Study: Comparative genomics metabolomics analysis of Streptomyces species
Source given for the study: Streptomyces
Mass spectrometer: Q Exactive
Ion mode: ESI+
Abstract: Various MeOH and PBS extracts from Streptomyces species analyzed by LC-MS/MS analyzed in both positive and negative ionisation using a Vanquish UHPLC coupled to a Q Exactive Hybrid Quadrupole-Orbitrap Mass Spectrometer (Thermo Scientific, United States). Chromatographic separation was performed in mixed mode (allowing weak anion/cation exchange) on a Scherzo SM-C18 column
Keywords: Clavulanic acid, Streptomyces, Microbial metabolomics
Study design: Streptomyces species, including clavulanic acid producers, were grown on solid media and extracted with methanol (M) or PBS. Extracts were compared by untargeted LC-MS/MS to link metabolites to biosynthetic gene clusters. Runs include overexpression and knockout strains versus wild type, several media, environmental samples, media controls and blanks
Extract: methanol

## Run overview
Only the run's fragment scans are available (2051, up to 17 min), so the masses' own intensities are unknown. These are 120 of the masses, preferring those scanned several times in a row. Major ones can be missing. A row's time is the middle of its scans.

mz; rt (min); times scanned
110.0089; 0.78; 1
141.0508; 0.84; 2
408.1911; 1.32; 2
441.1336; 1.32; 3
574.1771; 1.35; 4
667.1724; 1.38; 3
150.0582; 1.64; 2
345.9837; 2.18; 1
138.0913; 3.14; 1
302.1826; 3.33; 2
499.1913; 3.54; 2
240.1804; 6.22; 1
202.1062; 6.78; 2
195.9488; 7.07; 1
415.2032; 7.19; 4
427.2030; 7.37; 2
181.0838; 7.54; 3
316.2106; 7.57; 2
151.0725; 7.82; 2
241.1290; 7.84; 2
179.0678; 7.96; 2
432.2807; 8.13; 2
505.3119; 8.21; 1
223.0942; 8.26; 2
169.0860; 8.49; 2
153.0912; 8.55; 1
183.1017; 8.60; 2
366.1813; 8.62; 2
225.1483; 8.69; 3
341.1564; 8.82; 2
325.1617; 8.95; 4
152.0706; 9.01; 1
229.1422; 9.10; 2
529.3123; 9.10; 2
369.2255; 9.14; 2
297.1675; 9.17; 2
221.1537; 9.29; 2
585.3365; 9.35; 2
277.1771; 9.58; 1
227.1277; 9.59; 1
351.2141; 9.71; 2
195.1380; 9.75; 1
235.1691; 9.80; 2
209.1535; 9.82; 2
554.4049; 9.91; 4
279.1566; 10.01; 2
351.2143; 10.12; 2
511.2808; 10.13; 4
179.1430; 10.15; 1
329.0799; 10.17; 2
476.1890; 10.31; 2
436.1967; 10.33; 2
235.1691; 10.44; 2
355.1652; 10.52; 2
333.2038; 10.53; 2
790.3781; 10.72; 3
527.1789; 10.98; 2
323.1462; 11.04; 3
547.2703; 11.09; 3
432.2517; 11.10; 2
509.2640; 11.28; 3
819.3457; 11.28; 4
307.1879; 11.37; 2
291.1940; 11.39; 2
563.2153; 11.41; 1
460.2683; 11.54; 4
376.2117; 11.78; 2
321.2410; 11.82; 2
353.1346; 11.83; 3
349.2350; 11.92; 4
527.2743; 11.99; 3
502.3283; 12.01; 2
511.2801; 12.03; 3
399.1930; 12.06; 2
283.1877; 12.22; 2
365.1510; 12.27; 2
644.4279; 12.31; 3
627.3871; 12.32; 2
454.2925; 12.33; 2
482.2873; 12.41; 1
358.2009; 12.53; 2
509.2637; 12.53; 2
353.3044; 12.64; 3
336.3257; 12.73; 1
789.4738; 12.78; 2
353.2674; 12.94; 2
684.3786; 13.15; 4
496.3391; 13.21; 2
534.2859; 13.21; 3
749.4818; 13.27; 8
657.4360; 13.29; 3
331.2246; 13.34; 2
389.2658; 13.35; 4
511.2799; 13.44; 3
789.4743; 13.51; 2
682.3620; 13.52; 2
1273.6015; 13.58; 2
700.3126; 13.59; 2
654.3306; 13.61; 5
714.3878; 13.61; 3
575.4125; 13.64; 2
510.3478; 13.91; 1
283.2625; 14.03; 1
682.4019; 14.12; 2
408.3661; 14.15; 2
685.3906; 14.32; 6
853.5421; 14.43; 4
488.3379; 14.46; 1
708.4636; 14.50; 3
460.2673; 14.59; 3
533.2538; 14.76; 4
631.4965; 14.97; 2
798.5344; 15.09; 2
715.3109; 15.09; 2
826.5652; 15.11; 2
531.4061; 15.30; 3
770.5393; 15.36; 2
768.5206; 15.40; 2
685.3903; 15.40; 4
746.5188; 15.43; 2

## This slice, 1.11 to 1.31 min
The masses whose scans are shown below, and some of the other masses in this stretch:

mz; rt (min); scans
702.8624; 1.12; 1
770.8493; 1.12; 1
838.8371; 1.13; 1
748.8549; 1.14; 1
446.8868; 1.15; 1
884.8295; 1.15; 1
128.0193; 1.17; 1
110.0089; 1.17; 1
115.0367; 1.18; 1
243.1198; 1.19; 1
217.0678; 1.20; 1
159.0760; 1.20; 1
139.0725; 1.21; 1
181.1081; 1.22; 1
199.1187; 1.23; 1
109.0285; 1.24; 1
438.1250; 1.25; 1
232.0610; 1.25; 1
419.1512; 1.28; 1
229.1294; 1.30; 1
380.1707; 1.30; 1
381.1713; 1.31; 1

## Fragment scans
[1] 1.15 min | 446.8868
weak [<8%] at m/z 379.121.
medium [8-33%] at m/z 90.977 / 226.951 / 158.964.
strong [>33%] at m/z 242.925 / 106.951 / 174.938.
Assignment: Likely inorganic or metal-containing ion.

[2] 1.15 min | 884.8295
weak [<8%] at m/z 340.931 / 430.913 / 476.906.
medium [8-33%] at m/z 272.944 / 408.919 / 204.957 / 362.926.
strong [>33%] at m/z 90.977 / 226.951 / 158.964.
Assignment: Likely salt cluster ion: C12H23O24S2PNa7K2+.

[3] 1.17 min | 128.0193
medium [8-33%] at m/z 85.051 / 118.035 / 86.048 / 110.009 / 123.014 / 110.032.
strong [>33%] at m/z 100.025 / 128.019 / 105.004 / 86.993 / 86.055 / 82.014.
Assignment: Likely magnesium adduct ion: MgC3H6NO3+.

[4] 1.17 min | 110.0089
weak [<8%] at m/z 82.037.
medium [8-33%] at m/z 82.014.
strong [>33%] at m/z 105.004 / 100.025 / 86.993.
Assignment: Likely magnesium adduct ion: MgC3H4NO2+.

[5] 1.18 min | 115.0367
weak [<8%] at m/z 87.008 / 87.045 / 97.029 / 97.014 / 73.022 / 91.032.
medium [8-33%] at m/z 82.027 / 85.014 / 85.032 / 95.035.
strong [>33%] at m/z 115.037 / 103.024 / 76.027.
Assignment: Likely magnesium adduct ion: MgC5H8Na+.

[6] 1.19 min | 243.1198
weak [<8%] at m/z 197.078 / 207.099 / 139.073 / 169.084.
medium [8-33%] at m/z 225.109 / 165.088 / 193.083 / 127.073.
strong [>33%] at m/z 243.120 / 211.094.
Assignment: Formula C8H14N6O3 ([M+H]+), rings plus double bonds: 5. No structure assigned.
Assigned peaks: 165.088 = C6H9N6+; 193.083 = C7H9N6O+; 197.078 = C6H9N6O2+; 207.099 = C8H11N6O+; 211.094 = C7H11N6O2+; 225.109 = C8H13N6O2+; 243.120 = precursor

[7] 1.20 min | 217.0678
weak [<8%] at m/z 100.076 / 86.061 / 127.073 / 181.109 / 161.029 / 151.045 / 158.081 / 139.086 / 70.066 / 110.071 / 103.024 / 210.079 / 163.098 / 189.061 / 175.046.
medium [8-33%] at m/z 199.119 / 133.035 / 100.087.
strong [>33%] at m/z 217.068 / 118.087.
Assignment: Tentative composition C7H14NaO6+. This ion alone may not settle the call.

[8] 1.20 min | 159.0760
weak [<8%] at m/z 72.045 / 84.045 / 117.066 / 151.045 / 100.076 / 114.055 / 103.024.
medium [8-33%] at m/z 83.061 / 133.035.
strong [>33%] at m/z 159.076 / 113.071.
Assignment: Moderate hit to 5-hydroxyectoine, CC1=NC(C(=O)O)C(O)CN1; C6H10N2O3 as [M+H]+. The formula is firmer than the structure.
Assigned peaks: 72.045 = C3H6NO+; 83.061 = C4H7N2+; 84.045 = C4H6NO+; 113.071 = C5H9N2O+; 117.066 = C4H9N2O2+; 159.076 = precursor

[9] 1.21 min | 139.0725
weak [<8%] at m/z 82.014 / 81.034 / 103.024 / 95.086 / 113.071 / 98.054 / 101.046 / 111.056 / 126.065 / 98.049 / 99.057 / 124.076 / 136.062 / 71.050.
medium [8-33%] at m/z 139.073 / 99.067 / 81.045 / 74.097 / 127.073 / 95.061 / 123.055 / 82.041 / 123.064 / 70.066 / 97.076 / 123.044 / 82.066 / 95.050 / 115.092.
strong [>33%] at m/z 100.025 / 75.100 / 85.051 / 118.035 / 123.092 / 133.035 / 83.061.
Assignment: Tentative composition C4H7N6+. Possibly formed in the source. Some main peaks are unassigned, so the spectrum may be mixed.

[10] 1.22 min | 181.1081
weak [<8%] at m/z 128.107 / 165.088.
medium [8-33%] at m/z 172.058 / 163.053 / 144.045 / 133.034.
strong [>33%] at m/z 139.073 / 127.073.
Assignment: The ion is C8H13N4O+. A better scan would help confirm this.

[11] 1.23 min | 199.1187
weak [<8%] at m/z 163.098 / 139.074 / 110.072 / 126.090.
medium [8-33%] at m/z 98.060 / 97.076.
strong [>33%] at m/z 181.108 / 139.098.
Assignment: The ion is C8H15N4O2+.
Assigned peaks: 97.076 = C5H9N2+; 98.060 = C5H8NO+; 110.072 = C5H8N3+; 139.098 = C6H11N4+; 163.098 = C8H11N4+; 181.108 = C8H13N4O+

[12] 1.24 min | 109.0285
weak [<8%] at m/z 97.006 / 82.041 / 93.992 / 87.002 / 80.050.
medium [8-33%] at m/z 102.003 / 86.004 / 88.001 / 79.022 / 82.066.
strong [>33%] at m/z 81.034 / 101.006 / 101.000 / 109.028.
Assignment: Ion C6H5O2+, likely [M+H]+ of C6H4O2; structure open.

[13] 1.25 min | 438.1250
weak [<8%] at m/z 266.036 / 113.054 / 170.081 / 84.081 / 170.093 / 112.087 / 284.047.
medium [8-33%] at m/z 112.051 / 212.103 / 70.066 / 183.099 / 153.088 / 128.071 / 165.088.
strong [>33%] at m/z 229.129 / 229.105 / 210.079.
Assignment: Low-mass fragments fit 170.093 C7H12N3O2+, 128.071 C6H10NO2+, 112.087 C5H10N3+, 112.051 C4H6N3O+, 84.081 C5H10N+, 70.066 C4H8N+. Formula: undetermined. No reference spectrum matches.

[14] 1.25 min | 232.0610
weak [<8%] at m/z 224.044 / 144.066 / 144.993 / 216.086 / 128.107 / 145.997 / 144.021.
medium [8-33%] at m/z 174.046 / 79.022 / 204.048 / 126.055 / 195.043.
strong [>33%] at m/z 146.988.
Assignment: [M+Na]+ of C7H15NO4S; a weak lead is 3[N-Morpholino]propane sulfonic acid, O=S(=O)(O)CCCN1CCOCC1 or something close to it. This ion alone may not settle the call.
Assigned peaks: 79.022 = C2H7OS+; 126.055 = C6H8NO2+; 128.107 = C7H14NO+; 144.066 = C6H10NO3+; 144.993 = C3H6NaO3S+

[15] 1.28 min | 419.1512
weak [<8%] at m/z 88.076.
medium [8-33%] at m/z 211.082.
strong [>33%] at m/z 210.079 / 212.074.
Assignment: Appears at about the same time as scan 14, and together they fit one molecule, C7H15NO4S, as [M+Na]+ there and [2M+H]+ here. So this ion is probably C14H31N2O8S2+.
Assigned peaks: 88.076 = C4H10NO+; 212.074 = C10H14NO2S+

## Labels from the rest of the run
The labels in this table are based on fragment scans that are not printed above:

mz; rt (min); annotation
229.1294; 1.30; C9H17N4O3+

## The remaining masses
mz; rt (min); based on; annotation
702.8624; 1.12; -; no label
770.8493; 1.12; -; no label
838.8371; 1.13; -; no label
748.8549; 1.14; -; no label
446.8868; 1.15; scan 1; probably an inorganic or metal-containing ion
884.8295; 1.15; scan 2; probably a salt cluster ion
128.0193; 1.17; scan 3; probably a magnesium adduct ion
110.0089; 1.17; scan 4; probably a magnesium adduct ion
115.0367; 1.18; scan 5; probably a magnesium adduct ion
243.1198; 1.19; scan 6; probably C8H14N6O3 [M+H]+
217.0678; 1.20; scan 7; tentatively C7H14NaO6+
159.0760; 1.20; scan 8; tentatively 5-hydroxyectoine or an isomer, C6H10N2O3 [M+H]+
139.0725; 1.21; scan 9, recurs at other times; tentatively C4H7N6+ (the spectrum may be mixed) (perhaps background, or a peak's tail)
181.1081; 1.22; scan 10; probably C8H13N4O+
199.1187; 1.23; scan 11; C8H15N4O2+
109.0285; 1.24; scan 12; probably C6H4O2 [M+H]+
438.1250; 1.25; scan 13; no label
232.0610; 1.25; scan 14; tentatively 3[N-Morpholino]propane sulfonic acid or an isomer, C7H15NO4S [M+Na]+, usually a lab contaminant
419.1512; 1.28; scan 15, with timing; probably [2M+H]+ of the molecule that gives 232.0610 (tentatively 3[N-Morpholino]propane sulfonic acid or an isomer), usually a lab contaminant
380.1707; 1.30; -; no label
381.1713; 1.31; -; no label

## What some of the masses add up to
- At 1.25 min, 2 masses probably come from one molecule, tentatively 3[N-Morpholino]propane sulfonic acid or an isomer (C7H15NO4S), usually a lab contaminant: 232.0610 [M+Na]+ and 419.1512 [2M+H]+.